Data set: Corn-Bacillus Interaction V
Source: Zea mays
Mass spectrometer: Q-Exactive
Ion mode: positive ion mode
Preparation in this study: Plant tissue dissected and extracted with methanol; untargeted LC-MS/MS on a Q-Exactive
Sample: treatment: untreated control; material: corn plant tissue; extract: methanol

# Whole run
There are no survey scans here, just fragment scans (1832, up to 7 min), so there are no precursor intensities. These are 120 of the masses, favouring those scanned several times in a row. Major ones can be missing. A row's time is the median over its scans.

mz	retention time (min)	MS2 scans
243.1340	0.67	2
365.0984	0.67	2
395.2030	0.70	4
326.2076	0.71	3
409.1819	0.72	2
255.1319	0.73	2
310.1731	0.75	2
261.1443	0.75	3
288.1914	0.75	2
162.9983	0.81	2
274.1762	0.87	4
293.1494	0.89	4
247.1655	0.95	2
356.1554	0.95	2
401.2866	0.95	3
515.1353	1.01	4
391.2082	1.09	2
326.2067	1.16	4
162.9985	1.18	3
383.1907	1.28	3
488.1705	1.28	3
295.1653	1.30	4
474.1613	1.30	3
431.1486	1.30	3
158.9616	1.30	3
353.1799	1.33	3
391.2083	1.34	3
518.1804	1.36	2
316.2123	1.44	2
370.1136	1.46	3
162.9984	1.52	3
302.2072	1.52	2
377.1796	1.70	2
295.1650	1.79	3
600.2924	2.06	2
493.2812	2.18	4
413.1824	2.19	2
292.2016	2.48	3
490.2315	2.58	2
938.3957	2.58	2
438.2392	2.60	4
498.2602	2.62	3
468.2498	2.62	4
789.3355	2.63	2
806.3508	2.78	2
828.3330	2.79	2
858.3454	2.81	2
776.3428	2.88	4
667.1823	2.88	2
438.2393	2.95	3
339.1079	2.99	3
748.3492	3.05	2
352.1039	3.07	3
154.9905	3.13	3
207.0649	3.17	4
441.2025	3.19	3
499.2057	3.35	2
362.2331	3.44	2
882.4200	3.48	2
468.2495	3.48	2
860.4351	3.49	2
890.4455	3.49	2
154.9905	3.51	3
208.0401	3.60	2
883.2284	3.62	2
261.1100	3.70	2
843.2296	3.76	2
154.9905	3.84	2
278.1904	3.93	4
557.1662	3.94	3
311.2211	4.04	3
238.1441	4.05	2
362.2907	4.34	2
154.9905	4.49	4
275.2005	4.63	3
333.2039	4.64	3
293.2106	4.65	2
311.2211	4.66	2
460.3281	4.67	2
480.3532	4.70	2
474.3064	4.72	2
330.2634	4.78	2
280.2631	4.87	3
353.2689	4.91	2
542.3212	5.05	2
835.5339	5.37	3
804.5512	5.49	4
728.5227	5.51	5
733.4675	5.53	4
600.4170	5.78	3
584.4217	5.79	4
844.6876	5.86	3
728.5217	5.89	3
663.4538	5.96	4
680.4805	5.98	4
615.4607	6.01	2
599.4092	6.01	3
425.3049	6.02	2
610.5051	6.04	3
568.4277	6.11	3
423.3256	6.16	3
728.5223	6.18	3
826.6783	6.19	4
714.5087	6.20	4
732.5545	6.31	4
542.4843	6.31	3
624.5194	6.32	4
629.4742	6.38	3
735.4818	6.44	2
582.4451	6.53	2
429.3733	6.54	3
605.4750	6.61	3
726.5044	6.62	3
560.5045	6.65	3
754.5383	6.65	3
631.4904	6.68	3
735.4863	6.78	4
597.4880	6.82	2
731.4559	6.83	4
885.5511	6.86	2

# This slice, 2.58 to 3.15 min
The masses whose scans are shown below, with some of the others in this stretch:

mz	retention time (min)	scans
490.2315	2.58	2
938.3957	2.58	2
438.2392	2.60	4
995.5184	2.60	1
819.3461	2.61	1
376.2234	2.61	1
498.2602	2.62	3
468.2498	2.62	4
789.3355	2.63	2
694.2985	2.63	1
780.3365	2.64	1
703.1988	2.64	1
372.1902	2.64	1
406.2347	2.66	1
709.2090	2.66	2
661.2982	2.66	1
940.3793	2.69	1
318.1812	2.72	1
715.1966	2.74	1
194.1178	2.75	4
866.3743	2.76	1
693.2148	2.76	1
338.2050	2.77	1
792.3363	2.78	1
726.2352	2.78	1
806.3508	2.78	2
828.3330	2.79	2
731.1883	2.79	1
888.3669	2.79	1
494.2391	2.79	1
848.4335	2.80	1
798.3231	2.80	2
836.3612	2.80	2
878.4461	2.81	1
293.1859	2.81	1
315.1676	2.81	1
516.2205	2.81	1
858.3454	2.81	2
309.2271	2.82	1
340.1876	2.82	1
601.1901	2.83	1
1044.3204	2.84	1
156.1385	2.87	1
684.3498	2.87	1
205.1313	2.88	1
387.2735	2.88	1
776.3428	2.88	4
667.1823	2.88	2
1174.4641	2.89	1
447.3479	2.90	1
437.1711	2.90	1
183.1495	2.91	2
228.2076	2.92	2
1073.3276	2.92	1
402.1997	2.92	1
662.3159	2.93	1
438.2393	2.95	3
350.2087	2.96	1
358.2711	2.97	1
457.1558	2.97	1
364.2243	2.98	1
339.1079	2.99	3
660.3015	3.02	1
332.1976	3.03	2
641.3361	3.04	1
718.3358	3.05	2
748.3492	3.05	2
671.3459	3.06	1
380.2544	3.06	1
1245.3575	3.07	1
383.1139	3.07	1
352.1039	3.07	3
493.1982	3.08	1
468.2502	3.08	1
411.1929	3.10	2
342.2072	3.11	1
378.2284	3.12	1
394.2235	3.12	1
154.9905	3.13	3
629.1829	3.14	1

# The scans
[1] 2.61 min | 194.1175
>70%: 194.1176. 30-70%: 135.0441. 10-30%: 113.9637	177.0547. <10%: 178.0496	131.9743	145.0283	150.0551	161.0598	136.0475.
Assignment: Likely formula C11H15NO2 ([M+H]+, ion C11H16NO2+).
Assigned peaks: 135.0441 C8H7O2+ | 150.0551 C8H8NO2+ | 194.1176 C11H16NO2+ precursor

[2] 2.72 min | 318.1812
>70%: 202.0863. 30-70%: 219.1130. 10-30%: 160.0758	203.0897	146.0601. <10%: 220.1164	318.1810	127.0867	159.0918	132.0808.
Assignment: Likely formula C17H23N3O3 ([M+H]+, ion C17H24N3O3+). Likely class: Carboxylic acids and derivatives.
Assigned peaks: 127.0867 C6H11N2O+ | 146.0601 C9H8NO+ | 159.0918 C10H11N2+ | 160.0758 C10H10NO+ | 202.0863 C12H12NO2+ | 219.1130 C12H15N2O2+ | 318.1810 C17H24N3O3+ precursor
Chance of each structure for C17H23N3O3 [M+H]+: 0.20 COC(=O)C(Cc1c[nH]c2ccccc12)NC(=O)C(N)C(C)C (in silico) | 0.80 other

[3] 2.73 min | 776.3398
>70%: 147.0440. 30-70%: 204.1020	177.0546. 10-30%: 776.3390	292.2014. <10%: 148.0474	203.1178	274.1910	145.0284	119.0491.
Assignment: Likely formula C41H49N3O12 ([M+H]+, ion C41H50N3O12+).
Assigned peaks: 119.0491 C8H7O+ | 145.0284 C9H5O2+ | 147.0440 C9H7O2+ | 177.0546 C10H9O3+ | 203.1178 C12H15N2O+ | 204.1020 C12H14NO2+ | 274.1910 C16H24N3O+ | 292.2014 C16H26N3O2+ | 776.3390 C41H50N3O12+ precursor

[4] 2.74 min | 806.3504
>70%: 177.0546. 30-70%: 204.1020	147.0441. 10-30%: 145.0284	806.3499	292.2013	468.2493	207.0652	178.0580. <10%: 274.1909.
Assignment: Likely formula C42H51N3O13 ([M+H]+, ion C42H52N3O13+). This scan alone may not settle the call.
Assigned peaks: 145.0284 C9H5O2+ | 147.0441 C9H7O2+ | 177.0546 C10H9O3+ | 204.1020 C12H14NO2+ | 207.0652 C11H11O4+ | 274.1909 C16H24N3O+ | 292.2013 C16H26N3O2+ | 468.2493 C26H34N3O5+ | 806.3499 C42H52N3O13+ precursor

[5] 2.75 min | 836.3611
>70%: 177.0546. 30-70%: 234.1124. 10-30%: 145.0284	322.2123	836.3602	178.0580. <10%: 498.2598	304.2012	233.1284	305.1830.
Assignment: Likely formula C43H53N3O14 ([M+H]+, ion C43H54N3O14+).
Assigned peaks: 145.0284 C9H5O2+ | 177.0546 C10H9O3+ | 233.1284 C13H17N2O2+ | 234.1124 C13H16NO3+ | 304.2012 C17H26N3O2+ | 322.2123 C17H28N3O3+ | 498.2598 C27H36N3O6+ | 836.3602 C43H54N3O14+ precursor

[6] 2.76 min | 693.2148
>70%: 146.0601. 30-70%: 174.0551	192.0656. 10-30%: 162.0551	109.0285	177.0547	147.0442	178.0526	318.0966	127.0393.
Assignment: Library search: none. Candidate ion formulas, none certain: C31H37N2O16+, score 0.13. By mass alone: 127.0393 C6H7O3+.

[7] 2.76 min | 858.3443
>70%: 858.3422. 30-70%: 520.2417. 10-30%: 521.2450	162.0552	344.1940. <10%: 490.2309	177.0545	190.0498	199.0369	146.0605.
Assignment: Comes out with scan 5, and together they fit one molecule, C43H53N3O14, as [M+H]+ there and [M+Na]+ here. So this ion is probably C43H53N3NaO14+.
Assigned peaks: 146.0605 C9H8NO+ | 162.0552 C9H8NO2+ | 177.0545 C10H9O3+ | 190.0498 C10H8NO3+ | 199.0369 C10H8NaO3+ | 344.1940 C17H27N3NaO3+ | 858.3422 C43H53N3NaO14+ precursor

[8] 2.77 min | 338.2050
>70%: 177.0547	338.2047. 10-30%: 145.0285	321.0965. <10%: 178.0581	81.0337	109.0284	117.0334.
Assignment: Likely formula C15H29N3O4 ([M+Na]+, ion C15H29N3NaO4+). This ion alone may not settle the call.
Assigned peaks: 81.0337 C5H5O+ | 145.0285 C9H5O2+ | 177.0547 C10H9O3+ | 338.2047 C15H29N3NaO4+ precursor

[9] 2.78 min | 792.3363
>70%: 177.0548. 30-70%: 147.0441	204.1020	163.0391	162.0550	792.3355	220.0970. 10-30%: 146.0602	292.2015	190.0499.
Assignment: Likely formula C41H49N3O13 ([M+H]+, ion C41H50N3O13+).
Assigned peaks: 146.0602 C9H8NO+ | 147.0441 C9H7O2+ | 162.0550 C9H8NO2+ | 163.0391 C9H7O3+ | 177.0548 C10H9O3+ | 190.0499 C10H8NO3+ | 204.1020 C12H14NO2+ | 220.0970 C12H14NO3+ | 292.2015 C16H26N3O2+ | 792.3355 C41H50N3O13+ precursor

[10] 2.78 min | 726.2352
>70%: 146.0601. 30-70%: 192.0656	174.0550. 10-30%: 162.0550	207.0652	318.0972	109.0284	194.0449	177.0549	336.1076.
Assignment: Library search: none. Candidate ion formulas, none certain: C43H36NO10+, score 0.17.

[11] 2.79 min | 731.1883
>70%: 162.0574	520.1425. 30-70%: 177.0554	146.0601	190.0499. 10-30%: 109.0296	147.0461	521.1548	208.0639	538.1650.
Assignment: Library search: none. Formula: undetermined.

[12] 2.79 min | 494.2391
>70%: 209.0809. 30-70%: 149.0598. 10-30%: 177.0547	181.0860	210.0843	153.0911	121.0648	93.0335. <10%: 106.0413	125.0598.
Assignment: Likely formula C25H32O9 ([M+NH4]+, ion C25H36NO9+).
Assigned peaks: 93.0335 C6H5O+ | 121.0648 C8H9O+ | 125.0598 C7H9O2+ | 149.0598 C9H9O2+ | 153.0911 C9H13O2+ | 177.0547 C10H9O3+ | 181.0860 C10H13O3+ | 209.0809 C11H13O4+
Chance of each structure for C25H32O9 [M+NH4]+: 0.12 COc1cc(C(OC(C)=O)C(C)Oc2c(OC)cc(C=CCO)cc2OC)cc(OC)c1OC | 0.88 other

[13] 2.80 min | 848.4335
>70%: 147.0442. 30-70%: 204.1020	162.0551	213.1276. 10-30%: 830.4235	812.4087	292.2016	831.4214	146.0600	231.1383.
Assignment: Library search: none. Formula: undetermined. Losses from the precursor: H2O to 830.4235, 2 H2O to 812.4087.

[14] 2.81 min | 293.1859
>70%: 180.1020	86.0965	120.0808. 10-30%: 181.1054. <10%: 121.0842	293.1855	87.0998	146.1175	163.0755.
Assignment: [M+H]+ of C16H24N2O3; probably COC(=O)C(Cc1ccccc1)NC(=O)C(N)CC(C)C or a near isomer. Likely class: Carboxylic acids and derivatives.
Assigned peaks: 86.0965 C5H12N+ | 120.0808 C8H10N+ | 146.1175 C7H16NO2+ | 180.1020 C10H14NO2+ | 293.1855 C16H25N2O3+ precursor

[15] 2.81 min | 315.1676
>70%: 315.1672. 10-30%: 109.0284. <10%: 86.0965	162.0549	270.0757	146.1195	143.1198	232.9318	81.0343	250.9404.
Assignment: Appears at about the same time as scan 14, and together they fit one molecule, C16H24N2O3, as [M+H]+ there and [M+Na]+ here. The ion is then C16H24N2NaO3+.
Assigned peaks: 81.0343 C5H5O+ | 86.0965 C5H12N+ | 109.0284 C6H5O2+ | 162.0549 C9H8NO2+ | 315.1672 C16H24N2NaO3+ precursor

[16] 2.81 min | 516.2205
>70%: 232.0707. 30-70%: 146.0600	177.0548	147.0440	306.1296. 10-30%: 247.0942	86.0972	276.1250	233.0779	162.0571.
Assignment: [M+Na]+ of C25H35NO9, probably COc1cc(C(NCCO)C(CO)Oc2c(OC)cc(C=CCO)cc2OC)cc(OC)c1OC.
Assigned peaks: 86.0972 C5H12N+ | 146.0600 C9H8NO+ | 147.0440 C9H7O2+ | 177.0548 C10H9O3+ | 232.0707 C11H13NaO4+• | 233.0779 C11H14NaO4+ | 247.0942 C12H16NaO4+ | 306.1296 C14H21NNaO5+
Chance of each structure for C25H35NO9 [M+Na]+: 0.72 COc1cc(C(NCCO)C(CO)Oc2c(OC)cc(C=CCO)cc2OC)cc(OC)c1OC | 0.28 other

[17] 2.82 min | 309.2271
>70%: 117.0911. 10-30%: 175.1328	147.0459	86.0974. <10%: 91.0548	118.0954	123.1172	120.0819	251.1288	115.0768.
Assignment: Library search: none. Formula: undetermined. By mass alone: 91.0548 C7H7+, 86.0974 C5H12N+. Often a marker: 86.0974 (leucine or isoleucine immonium); isomers are possible.

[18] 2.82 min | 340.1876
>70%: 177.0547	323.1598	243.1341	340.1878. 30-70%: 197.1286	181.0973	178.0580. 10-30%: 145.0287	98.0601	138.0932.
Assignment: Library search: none. Candidate ion formulas, none certain: C16H26N3O5+, score 0.77. If right, neutral C16H25N3O5, [M+H]+. Assuming C16H26N3O5+: fragments: 323.1598 C16H23N2O5+, 243.1341 C11H19N2O4+, 197.1286 C10H17N2O2+, 181.0973 C9H13N2O2+, 177.0547 C10H9O3+, 145.0287 C9H5O2+, 98.0601 C5H8NO+. Losses from the precursor: NH3 to 323.1598.

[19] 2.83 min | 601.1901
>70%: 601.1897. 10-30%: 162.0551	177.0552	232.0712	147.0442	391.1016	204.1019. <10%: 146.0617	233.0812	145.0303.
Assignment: Likely formula C28H34O13 ([M+Na]+, ion C28H34NaO13+).
Assigned peaks: 147.0442 C9H7O2+ | 177.0552 C10H9O3+ | 232.0712 C11H13NaO4+• | 233.0812 C13H13O4+ | 601.1897 C28H34NaO13+ precursor
Chance of each structure for C28H34O13 [M+Na]+: 0.21 COc1cc(C=CC(=O)OCC2OC(Oc3c(OC)cc(C=CCO)cc3OC)C(O)C(O)C2O)cc(OC)c1O (in silico) | 0.79 other

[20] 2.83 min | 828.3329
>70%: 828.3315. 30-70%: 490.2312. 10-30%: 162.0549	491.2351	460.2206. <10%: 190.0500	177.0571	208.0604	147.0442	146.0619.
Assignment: Appears at about the same time as scan 4, and the two masses fit one molecule, C42H51N3O13, as [M+H]+ there and [M+Na]+ here. That would make the ion C42H51N3NaO13+.
Assigned peaks: 147.0442 C9H7O2+ | 162.0549 C9H8NO2+ | 177.0571 C13H7N+• | 190.0500 C10H8NO3+ | 208.0604 C10H10NO4+ | 828.3315 C42H51N3NaO13+ precursor

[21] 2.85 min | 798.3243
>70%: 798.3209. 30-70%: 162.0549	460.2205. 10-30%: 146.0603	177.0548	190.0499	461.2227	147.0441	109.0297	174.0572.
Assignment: Likely formula C41H49N3O12 ([M+Na]+, ion C41H49N3NaO12+). This ion alone may not settle the call.
Assigned peaks: 146.0603 C9H8NO+ | 147.0441 C9H7O2+ | 162.0549 C9H8NO2+ | 177.0548 C10H9O3+ | 190.0499 C10H8NO3+ | 798.3209 C41H49N3NaO12+ precursor

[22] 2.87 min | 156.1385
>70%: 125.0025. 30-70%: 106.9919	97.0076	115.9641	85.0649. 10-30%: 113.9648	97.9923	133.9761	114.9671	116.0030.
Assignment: Best ion formula, uncertain: C9H18NO+. Possibly formed in the source. Much of the strong signal is not assigned to this ion.

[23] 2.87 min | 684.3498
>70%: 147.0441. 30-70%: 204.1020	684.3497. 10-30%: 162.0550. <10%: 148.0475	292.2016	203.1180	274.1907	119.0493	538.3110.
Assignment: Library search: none. Candidate ion formulas, none certain: C36H50N3O10+, score 0.13.

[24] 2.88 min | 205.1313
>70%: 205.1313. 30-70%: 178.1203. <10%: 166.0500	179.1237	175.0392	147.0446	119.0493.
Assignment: Best ion formula, uncertain: C10H18N2NaO+.
Assigned peaks: 178.1203 C9H17NNaO+ | 205.1313 C10H18N2NaO+ precursor

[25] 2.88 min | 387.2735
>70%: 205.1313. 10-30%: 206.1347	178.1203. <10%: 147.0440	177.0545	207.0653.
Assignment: Ion formula C20H36N4NaO2+; adduct and structure open.
Assigned peaks: 147.0440 C9H7O2+ | 178.1203 C9H17NNaO+ | 205.1313 C10H18N2NaO+

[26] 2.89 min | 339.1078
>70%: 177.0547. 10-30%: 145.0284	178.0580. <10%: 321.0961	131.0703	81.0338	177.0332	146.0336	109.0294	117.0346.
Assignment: [M+H-H2O]+ of C16H20O9; a weak lead is HY-N2723, COc1cc(C=CC(=O)OCC2OC(O)C(O)C(O)C2O)ccc1O or something close to it. Likely class: Cinnamic acids and derivatives.
Assigned peaks: 81.0338 C5H5O+ | 131.0703 C6H11O3+ | 145.0284 C9H5O2+ | 177.0547 C10H9O3+ | 321.0961 C16H17O7+
Chance of each structure for C16H20O9 [M+H-H2O]+: 0.19 HY-N2723, COc1cc(C=CC(=O)OCC2OC(O)C(O)C(O)C2O)ccc1O | 0.14 Feruloyl Hexoside, COc1cc(C=CC(=O)OC2OC(CO)C(O)C(O)C2O)ccc1O | 0.67 other

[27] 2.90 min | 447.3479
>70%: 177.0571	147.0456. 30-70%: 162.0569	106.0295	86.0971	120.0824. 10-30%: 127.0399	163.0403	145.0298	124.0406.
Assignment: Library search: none. Formula: undetermined. By mass alone: 127.0399 C6H7O3+, 86.0971 C5H12N+. Often a marker: 86.0971 (leucine or isoleucine immonium); isomers are possible.

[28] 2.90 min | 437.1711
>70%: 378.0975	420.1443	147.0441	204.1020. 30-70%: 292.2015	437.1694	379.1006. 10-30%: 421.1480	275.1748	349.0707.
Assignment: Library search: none. Candidate ion formulas, none certain: C19H30N2NaO6S+, score 0.17. Losses from the precursor: NH3 to 420.1443, C3H9N to 378.0975.

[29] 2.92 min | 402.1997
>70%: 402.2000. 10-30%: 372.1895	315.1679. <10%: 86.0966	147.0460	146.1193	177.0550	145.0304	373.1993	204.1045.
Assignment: Likely formula C19H29N3O5 ([M+Na]+, ion C19H29N3NaO5+). This ion alone may not settle the call.
Assigned peaks: 86.0966 C5H12N+ | 177.0550 C10H9O3+ | 315.1679 C16H24N2NaO3+ | 372.1895 C18H27N3NaO4+ | 373.1993 C18H28N3NaO4+• | 402.2000 C19H29N3NaO5+ precursor

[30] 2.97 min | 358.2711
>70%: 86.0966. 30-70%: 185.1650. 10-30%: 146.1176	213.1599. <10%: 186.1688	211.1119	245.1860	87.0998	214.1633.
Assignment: Likely formula C18H35N3O4 ([M+H]+, ion C18H36N3O4+). Likely class: Polypeptides.
Assigned peaks: 86.0966 C5H12N+ | 146.1176 C7H16NO2+ | 185.1650 C10H21N2O+ | 213.1599 C11H21N2O2+ | 245.1860 C12H25N2O3+

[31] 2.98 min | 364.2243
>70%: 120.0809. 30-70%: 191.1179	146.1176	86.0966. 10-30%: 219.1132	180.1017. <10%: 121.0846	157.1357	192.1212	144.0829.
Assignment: Likely formula C19H29N3O4 ([M+H]+, ion C19H30N3O4+). Likely class: Polypeptides.
Assigned peaks: 86.0966 C5H12N+ | 120.0809 C8H10N+ | 146.1176 C7H16NO2+ | 180.1017 C10H14NO2+ | 191.1179 C11H15N2O+ | 219.1132 C12H15N2O2+
Chance of each structure for C19H29N3O4 [M+H]+: 0.14 COC(=O)C(CC(C)C)NC(=O)C(Cc1ccccc1)NC(=O)C(C)N (in silico) | 0.86 other

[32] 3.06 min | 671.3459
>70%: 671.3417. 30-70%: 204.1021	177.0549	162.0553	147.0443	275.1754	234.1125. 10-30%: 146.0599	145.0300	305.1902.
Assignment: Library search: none. Formula: undetermined.

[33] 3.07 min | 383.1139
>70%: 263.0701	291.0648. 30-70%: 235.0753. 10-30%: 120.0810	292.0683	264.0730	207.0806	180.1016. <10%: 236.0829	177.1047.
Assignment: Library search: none. Formula: undetermined. Losses from the precursor: C6H8O6 to 207.0806. By mass alone: 120.0810 C8H10N+. Often a marker: 120.0810 (phenylalanine immonium); isomers are possible.

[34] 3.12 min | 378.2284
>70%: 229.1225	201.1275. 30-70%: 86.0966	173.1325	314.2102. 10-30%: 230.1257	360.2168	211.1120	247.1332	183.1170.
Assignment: Likely formula C21H31NO5 ([M+H]+, ion C21H32NO5+).
Assigned peaks: 86.0966 C5H12N+ | 173.1325 C13H17+ | 183.1170 C14H15+ | 201.1275 C14H17O+ | 229.1225 C15H17O2+ | 247.1332 C15H19O3+ | 314.2102 C20H28NO2+ | 360.2168 C21H30NO4+

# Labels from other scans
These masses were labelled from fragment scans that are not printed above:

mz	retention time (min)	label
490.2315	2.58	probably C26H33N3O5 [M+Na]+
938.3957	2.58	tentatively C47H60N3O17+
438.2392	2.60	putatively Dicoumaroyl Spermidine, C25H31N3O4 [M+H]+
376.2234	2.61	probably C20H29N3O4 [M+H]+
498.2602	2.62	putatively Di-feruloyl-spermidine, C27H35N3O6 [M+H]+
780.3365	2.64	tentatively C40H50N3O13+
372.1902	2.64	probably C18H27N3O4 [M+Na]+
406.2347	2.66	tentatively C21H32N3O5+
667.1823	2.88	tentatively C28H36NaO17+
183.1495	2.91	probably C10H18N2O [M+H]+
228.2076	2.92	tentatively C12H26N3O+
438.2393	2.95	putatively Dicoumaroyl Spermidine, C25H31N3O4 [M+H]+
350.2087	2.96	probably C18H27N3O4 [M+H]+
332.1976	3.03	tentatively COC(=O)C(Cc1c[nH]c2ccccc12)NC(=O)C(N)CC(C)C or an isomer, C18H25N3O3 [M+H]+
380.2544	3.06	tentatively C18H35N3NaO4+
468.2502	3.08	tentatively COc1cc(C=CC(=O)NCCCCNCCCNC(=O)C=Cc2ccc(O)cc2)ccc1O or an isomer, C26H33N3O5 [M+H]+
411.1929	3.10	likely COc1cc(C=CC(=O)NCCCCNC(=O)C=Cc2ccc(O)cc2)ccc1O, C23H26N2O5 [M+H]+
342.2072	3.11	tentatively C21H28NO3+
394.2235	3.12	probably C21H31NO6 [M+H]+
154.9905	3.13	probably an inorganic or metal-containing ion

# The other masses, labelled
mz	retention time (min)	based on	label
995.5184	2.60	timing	probably [2M+H]+ of the molecule that gives 498.2602 (putatively Di-feruloyl-spermidine)
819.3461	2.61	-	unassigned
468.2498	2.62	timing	probably [M+H]+ of the molecule that gives 490.2315 (C26H33N3O5)
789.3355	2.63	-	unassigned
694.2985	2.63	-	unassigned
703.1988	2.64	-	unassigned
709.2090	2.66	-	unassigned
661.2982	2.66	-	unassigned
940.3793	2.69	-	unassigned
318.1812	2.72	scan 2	probably C17H23N3O3 [M+H]+
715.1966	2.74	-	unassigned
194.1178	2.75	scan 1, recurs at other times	probably C11H15NO2 [M+H]+ (perhaps background, or a peak's tail)
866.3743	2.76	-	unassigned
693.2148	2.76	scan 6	unassigned
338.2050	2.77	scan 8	probably C15H29N3O4 [M+Na]+
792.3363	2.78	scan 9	probably C41H49N3O13 [M+H]+
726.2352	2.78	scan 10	unassigned
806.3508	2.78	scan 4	probably C42H51N3O13 [M+H]+
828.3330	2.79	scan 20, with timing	probably [M+Na]+ of the molecule that gives 806.3508 (C42H51N3O13)
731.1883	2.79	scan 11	unassigned
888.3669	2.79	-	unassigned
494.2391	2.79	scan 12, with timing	probably [M+H]+ of the molecule that gives 516.2205 (C25H35NO9)
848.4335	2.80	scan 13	unassigned
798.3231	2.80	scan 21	probably C41H49N3O12 [M+Na]+
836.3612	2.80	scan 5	probably C43H53N3O14 [M+H]+
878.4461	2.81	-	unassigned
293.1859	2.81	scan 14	likely COC(=O)C(Cc1ccccc1)NC(=O)C(N)CC(C)C or an isomer, C16H24N2O3 [M+H]+
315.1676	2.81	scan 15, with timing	probably [M+Na]+ of the molecule that gives 293.1859 (likely COC(=O)C(Cc1ccccc1)NC(=O)C(N)CC(C)C or an isomer)
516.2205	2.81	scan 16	likely COc1cc(C(NCCO)C(CO)Oc2c(OC)cc(C=CCO)cc2OC)cc(OC)c1OC, C25H35NO9 [M+Na]+
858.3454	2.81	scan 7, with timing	probably [M+Na]+ of the molecule that gives 836.3612 (C43H53N3O14)
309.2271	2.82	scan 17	unassigned
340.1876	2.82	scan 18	unassigned
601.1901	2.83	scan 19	probably C28H34O13 [M+Na]+
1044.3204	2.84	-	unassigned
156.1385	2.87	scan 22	tentatively C9H18NO+ (the spectrum may be mixed)
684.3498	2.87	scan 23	unassigned
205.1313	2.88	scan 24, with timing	probably [M+Na]+ of the molecule that gives 183.1495 (C10H18N2O)
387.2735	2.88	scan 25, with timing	probably [2M+Na]+ of the molecule that gives 183.1495 (C10H18N2O)
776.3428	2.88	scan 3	probably C41H49N3O12 [M+H]+
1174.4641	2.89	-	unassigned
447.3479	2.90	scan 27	unassigned
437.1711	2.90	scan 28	unassigned
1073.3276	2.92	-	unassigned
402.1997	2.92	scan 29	probably C19H29N3O5 [M+Na]+
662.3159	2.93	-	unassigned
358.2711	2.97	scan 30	probably C18H35N3O4 [M+H]+
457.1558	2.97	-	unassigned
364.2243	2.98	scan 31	probably C19H29N3O4 [M+H]+
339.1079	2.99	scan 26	tentatively HY-N2723 or an isomer, C16H20O9 [M+H-H2O]+
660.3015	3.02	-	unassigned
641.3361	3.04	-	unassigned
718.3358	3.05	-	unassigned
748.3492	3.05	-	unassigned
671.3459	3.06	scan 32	unassigned
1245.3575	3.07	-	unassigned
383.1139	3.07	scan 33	unassigned
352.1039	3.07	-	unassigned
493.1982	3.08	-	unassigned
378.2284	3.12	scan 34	probably C21H31NO5 [M+H]+
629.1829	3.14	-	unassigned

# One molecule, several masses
- At 2.58 min, 2 masses probably come from one molecule, C26H33N3O5: 490.2315 [M+Na]+ and 468.2498 [M+H]+.
- At 2.62 min, 2 masses probably come from one molecule, putatively Di-feruloyl-spermidine (C27H35N3O6): 498.2602 [M+H]+ and 995.5184 [2M+H]+.
- At 2.78 min, 2 masses probably come from one molecule, C42H51N3O13: 806.3508 [M+H]+ and 828.3330 [M+Na]+.
- At 2.80 min, 2 masses probably come from one molecule, C43H53N3O14: 836.3612 [M+H]+ and 858.3454 [M+Na]+.
- At 2.81 min, 2 masses probably come from one molecule, likely COC(=O)C(Cc1ccccc1)NC(=O)C(N)CC(C)C or an isomer (C16H24N2O3): 293.1859 [M+H]+ and 315.1676 [M+Na]+.
- At 2.81 min, 2 masses probably come from one molecule, likely COc1cc(C(NCCO)C(CO)Oc2c(OC)cc(C=CCO)cc2OC)cc(OC)c1OC (C25H35NO9): 516.2205 [M+Na]+ and 494.2391 [M+H]+.
- At 2.91 min, 3 masses probably come from one molecule, C10H18N2O: 183.1495 [M+H]+, 205.1313 [M+Na]+ and 387.2735 [2M+Na]+.